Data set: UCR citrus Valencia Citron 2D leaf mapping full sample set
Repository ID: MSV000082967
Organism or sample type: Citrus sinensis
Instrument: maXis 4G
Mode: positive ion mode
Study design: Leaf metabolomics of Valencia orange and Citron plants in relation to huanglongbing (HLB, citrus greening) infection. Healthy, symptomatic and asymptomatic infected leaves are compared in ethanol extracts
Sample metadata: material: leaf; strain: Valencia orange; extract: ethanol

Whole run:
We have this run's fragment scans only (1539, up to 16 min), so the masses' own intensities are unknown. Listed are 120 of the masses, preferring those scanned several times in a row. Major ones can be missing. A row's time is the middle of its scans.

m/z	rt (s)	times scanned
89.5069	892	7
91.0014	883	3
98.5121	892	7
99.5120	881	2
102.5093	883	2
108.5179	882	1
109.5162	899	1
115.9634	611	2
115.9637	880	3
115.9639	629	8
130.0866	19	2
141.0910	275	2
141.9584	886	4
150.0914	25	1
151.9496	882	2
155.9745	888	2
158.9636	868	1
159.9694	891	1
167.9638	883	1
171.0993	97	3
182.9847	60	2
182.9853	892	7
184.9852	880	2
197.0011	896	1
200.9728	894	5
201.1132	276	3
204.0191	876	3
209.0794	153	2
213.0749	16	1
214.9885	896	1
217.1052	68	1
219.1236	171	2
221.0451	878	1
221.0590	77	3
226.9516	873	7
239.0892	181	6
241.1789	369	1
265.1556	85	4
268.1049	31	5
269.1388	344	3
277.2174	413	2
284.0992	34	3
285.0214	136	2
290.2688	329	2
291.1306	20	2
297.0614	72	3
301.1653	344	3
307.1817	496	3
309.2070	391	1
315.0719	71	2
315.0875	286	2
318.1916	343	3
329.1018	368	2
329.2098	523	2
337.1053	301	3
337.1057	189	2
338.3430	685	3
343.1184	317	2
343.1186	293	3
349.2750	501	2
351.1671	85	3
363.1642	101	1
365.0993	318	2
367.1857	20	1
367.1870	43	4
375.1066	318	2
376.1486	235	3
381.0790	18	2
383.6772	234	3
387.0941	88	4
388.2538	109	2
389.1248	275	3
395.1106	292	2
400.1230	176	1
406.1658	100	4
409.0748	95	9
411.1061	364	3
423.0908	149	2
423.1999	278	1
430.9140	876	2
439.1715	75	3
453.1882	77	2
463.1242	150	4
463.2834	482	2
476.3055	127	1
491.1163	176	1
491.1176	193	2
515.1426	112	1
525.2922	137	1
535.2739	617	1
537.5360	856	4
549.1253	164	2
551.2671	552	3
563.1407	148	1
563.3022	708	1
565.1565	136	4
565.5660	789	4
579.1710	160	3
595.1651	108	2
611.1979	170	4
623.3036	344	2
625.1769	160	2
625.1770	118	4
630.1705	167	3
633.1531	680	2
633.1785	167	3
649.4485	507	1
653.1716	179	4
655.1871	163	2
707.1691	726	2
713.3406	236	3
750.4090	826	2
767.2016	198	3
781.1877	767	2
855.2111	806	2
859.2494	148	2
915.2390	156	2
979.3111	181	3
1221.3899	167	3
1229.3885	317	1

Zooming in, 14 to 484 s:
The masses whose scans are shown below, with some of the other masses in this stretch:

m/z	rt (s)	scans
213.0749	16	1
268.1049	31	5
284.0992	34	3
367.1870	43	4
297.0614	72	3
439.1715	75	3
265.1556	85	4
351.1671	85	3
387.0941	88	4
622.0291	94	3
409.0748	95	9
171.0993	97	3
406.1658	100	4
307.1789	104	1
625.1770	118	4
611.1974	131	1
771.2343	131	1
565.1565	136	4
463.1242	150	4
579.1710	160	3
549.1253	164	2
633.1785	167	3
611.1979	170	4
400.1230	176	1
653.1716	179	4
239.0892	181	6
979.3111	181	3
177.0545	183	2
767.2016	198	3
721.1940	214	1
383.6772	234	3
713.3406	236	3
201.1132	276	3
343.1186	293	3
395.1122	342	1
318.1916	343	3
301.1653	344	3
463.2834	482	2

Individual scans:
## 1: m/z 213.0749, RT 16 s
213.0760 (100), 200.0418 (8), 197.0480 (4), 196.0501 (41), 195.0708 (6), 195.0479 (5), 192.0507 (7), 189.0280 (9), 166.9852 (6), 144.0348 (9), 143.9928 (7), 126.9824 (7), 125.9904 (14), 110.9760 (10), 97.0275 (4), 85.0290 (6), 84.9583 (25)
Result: Best ion formula, uncertain: C6H14KN4O2+. Another ion of the same compound would help confirm this.

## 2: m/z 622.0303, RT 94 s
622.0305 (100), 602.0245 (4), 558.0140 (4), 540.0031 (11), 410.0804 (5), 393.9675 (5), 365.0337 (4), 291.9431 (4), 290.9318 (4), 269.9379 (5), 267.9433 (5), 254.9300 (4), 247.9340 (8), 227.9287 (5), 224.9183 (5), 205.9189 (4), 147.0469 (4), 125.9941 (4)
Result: Losses from the precursor: HF to 602.0245, CH2O2 + H2O to 558.0140.

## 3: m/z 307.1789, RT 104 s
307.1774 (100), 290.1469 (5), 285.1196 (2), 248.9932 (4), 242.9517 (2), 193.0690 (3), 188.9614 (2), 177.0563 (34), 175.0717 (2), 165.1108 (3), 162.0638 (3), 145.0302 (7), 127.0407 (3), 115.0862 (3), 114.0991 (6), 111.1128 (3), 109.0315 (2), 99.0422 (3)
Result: Tentatively Feruloyl agmatine, COc1cc(C=CC(=O)NCCCCNC(=N)N)ccc1O or a related isomer (C15H22N4O3, [M+H]+). A better scan would help confirm this.
Assigned peaks:
- 307.1774 = precursor
- 290.1469 = C15H20N3O3+ (NH3 lost)
- 115.0862 = C5H11N2O+ (C10H12N2O2 lost)
Possible structures for C15H22N4O3 [M+H]+ (probability):
- Feruloyl agmatine, COc1cc(C=CC(=O)NCCCCNC(=N)N)ccc1O: 28%
- something else: 72%

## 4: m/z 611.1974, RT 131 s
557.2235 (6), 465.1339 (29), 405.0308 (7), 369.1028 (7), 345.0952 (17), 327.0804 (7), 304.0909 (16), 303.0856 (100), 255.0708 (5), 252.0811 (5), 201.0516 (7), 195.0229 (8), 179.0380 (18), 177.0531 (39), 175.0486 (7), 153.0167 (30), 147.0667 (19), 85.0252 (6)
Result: [M+H]+ of C28H34O15: Neohesperidin, COc1ccc(C2CC(=O)c3c(O)cc(OC4OC(CO)C(O)C(O)C4OC4OC(C)C(O)C(O)C4O)cc3O2)cc1O, or an isomer much like it.
Assigned peaks:
- 465.1339 = C22H25O11+ (C6H10O4 lost)
- 405.0308 = C14H13O14+
- 369.1028 = C13H21O12+
- 345.0952 = C18H17O7+
- 303.0856 = C16H15O6+
- 255.0708 = C8H15O9+
- 177.0531 = C10H9O3+
- 153.0167 = C7H5O4+
Possible structures for C28H34O15 [M+H]+ (probability):
- Neohesperidin, COc1ccc(C2CC(=O)c3c(O)cc(OC4OC(CO)C(O)C(O)C4OC4OC(C)C(O)C(O)C4O)cc3O2)cc1O: 30%
- Hesperidin, COc1ccc(C2CC(=O)c3c(O)cc(OC4OC(COC5OC(C)C(O)C(O)C5O)C(O)C(O)C4O)cc3O2)cc1O: 16%
- COc1ccc(C=CC(=O)c2c(O)cc(OC3OC(CO)C(O)C(O)C3OC3OC(C)C(O)C(O)C3O)cc2O)cc1O: 4%
- COc1cc(O)cc(C2CC(=O)c3c(O)cc(OC4OC(CO)C(O)C(O)C4OC4OC(C)C(O)C(O)C4O)cc3O2)c1: 3%
- COc1ccc(C2CC(=O)c3c(O)cc(OC4OC(CO)C(OC5OC(C)C(O)C(O)C5O)C(O)C4O)cc3O2)cc1O: 3%
- something else: 44%

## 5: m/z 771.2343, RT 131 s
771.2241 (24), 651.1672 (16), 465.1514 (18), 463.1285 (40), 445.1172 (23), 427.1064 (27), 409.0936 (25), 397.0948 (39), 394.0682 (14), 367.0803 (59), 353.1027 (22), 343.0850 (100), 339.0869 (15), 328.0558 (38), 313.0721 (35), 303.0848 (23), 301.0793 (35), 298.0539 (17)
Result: C34H43O20+; most likely C34H42O20 as [M+H]+. No structure assigned.
Assigned peaks:
- 771.2241 = precursor
- 651.1672 = C33H31O14+
- 465.1514 = C26H25O8+
- 463.1285 = C15H27O16+
- 445.1172 = C15H25O15+
- 427.1064 = C15H23O14+
- 397.0948 = C14H21O13+
- 367.0803 = C20H15O7+
- 353.1027 = C20H17O6+
- 343.0850 = C11H19O12+
- 339.0869 = C19H15O6+
- 313.0721 = C17H13O6+
- 303.0848 = C16H15O6+

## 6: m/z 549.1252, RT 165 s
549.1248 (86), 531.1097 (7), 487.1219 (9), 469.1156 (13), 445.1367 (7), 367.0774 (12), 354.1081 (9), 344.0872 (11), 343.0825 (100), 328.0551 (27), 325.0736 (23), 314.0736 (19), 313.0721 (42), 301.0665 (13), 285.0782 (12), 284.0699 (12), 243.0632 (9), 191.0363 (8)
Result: C25H25O14+; most likely C25H24O14 as [M+H]+. No structure assigned.
Assigned peaks:
- 549.1248 = precursor
- 531.1097 = C25H23O13+ (H2O lost)
- 487.1219 = C24H23O11+ (CH2O3 lost)
- 469.1156 = C24H21O10+ (CH4O4 lost)
- 367.0774 = C20H15O7+ (C5H10O7 lost)
- 343.0825 = C18H15O7+
- 325.0736 = C11H17O11+
- 313.0721 = C17H13O6+
- 243.0632 = C14H11O4+

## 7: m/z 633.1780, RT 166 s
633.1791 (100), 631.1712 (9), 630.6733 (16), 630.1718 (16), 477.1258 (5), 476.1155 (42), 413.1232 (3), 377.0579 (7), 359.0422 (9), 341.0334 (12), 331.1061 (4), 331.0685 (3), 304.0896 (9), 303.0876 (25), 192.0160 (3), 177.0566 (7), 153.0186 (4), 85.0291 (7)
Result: [M+Na]+ of C28H34O15: Hesperidin, COc1ccc(C2CC(=O)c3c(O)cc(OC4OC(COC5OC(C)C(O)C(O)C5O)C(O)C(O)C4O)cc3O2)cc1O, or an isomer much like it.
Assigned peaks:
- 633.1791 = precursor
- 477.1258 = C19H25O14+ (C9H9NaO lost)
- 377.0579 = C10H17O15+
- 303.0876 = C16H15O6+
- 153.0186 = C7H5O4+
- 85.0291 = C4H5O2+
Possible structures for C28H34O15 [M+Na]+ (probability):
- Hesperidin, COc1ccc(C2CC(=O)c3c(O)cc(OC4OC(COC5OC(C)C(O)C(O)C5O)C(O)C(O)C4O)cc3O2)cc1O: 37%
- Clematin, COc1cc(C2CC(=O)c3c(O)cc(OC4OC(COC5OC(C)C(O)C(O)C5O)C(O)C(O)C4O)cc3O2)ccc1O: 11%
- Neohesperidin, COc1ccc(C2CC(=O)c3c(O)cc(OC4OC(CO)C(O)C(O)C4OC4OC(C)C(O)C(O)C4O)cc3O2)cc1O: 7%
- COc1cc(C2CC(=O)c3c(O)cc(OC4OC(CO)C(O)C(O)C4OC4OC(C)C(O)C(O)C4O)cc3O2)ccc1O: 5%
- COc1ccc(C2CC(=O)c3c(O)cc(OC4OC(C(O)C5OC(C)C(O)C(O)C5O)C(O)C(O)C4O)cc3O2)cc1O: 3%
- something else: 37%

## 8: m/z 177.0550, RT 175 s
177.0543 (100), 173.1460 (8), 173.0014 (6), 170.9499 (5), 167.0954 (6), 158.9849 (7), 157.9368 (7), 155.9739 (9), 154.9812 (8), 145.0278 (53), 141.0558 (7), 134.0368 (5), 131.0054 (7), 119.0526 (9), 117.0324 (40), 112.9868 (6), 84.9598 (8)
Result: Composition C10H9O3+; not identified further. May be an in-source fragment.
Assigned peaks:
- 177.0543 = precursor
- 145.0278 = C9H5O2+ (CH4O lost)
- 117.0324 = C8H5O+ (C2H4O2 lost)

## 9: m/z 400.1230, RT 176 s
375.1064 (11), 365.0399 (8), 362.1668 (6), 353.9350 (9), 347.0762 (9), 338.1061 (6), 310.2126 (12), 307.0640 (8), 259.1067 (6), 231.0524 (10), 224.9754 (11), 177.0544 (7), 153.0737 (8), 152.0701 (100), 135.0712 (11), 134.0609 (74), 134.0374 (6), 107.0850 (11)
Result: C17H22NO10+; most likely C17H21NO10 as [M+H]+. No structure assigned.
Assigned peaks:
- 347.0762 = C17H15O8+ (2 H2O + NH3 lost)
- 307.0640 = C11H15O10+ (C6H7N lost)
- 177.0544 = C10H9O3+
- 152.0701 = C8H10NO2+
- 134.0609 = C8H8NO+
- 107.0850 = C8H11+
Possible structures for C17H21NO10 [M+H]+ (probability):
- CNc1ccccc1C(=O)OC1OC(COC(=O)CC(=O)O)C(O)C(O)C1O (in silico): 14%
- something else: 86%

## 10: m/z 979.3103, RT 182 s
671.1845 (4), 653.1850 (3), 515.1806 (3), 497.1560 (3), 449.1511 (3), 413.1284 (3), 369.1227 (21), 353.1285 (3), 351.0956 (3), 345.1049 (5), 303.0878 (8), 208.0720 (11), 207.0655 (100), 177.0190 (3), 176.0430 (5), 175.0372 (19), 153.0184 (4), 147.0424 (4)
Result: C45H55O24+; most likely C45H54O24 as [M+H]+. No structure assigned.
Assigned peaks:
- 303.0878 = C16H15O6+
- 207.0655 = C11H11O4+
- 175.0372 = C10H7O3+
- 153.0184 = C7H5O4+

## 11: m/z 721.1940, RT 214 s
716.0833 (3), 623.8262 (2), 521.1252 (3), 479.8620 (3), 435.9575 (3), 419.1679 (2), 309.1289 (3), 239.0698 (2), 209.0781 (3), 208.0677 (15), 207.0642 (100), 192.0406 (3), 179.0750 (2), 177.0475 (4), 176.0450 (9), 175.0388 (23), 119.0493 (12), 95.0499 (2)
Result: Best ion formula, uncertain: C33H37O18+.
Assigned peaks:
- 207.0642 = C11H11O4+
- 175.0388 = C10H7O3+
- 119.0493 = C8H7O+

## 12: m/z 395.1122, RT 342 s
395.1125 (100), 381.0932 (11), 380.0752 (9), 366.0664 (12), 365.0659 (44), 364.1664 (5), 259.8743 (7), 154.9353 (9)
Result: Composition C20H20NaO7+; not identified further. A better scan would help confirm this.

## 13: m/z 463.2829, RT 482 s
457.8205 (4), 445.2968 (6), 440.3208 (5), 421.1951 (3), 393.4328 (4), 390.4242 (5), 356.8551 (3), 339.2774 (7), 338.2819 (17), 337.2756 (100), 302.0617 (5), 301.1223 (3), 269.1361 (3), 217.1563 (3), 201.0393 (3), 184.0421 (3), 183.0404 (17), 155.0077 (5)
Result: C23H44O7P+; most likely C23H43O7P as [M+H]+. No structure assigned.
Assigned peaks:
- 337.2756 = C21H37O3+ (C2H7O4P lost)
- 183.0404 = C5H12O5P+
Possible structures for C23H43O7P [M+H]+ (probability):
- CCCCCC=CCC=CCCCCCCCC(=O)OCC(O)COP(=O)(O)OCC: 50%
- CCCCCC=CCC=CCCCCCCCC(=O)OCC(O)COP(=O)(OC)OC (in silico): 4%
- CCCCCC=CCC=CCCCCCCCC(=O)OC(CO)COP(=O)(O)OCC (in silico): 3%
- something else: 43%

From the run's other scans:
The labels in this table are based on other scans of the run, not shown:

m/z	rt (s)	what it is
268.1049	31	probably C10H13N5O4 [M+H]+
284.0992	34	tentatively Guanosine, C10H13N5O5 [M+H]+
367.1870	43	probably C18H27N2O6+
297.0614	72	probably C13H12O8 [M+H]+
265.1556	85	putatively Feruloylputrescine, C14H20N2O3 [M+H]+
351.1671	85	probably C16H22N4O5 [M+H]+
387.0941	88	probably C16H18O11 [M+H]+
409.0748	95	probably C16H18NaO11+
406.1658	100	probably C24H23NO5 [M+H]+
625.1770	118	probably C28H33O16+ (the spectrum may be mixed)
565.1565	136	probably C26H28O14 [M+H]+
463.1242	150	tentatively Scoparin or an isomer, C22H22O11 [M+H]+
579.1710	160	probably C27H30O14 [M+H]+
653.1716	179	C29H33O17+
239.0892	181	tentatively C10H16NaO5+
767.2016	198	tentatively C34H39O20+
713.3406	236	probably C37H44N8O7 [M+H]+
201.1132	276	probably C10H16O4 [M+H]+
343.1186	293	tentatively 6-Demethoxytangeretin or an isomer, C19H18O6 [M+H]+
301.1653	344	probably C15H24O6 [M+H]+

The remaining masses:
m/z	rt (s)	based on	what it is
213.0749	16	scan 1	tentatively C6H14KN4O2+
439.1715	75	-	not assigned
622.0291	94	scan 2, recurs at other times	not assigned (perhaps background, or a peak's tail)
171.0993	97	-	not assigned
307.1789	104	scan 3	tentatively Feruloyl agmatine or an isomer, C15H22N4O3 [M+H]+
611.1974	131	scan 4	Neohesperidin or an isomer, C28H34O15 [M+H]+
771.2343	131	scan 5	probably C34H42O20 [M+H]+
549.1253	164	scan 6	probably C25H24O14 [M+H]+
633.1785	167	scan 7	Hesperidin or an isomer, C28H34O15 [M+Na]+
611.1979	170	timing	probably [M+H]+ of the molecule that gives 633.1785 (Hesperidin or an isomer)
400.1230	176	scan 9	probably C17H21NO10 [M+H]+
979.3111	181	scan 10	probably C45H54O24 [M+H]+
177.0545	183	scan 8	C10H9O3+
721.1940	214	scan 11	tentatively C33H37O18+
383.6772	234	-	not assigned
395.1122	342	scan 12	probably C20H20NaO7+
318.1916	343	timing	probably [M+NH4]+ of the molecule that gives 301.1653 (C15H24O6)
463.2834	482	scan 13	probably C23H43O7P [M+H]+

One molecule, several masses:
- At 167 s, 2 masses probably come from one molecule, Hesperidin or an isomer (C28H34O15): 633.1785 [M+Na]+ and 611.1979 [M+H]+.
- At 344 s, 2 masses probably come from one molecule, C15H24O6: 301.1653 [M+H]+ and 318.1916 [M+NH4]+.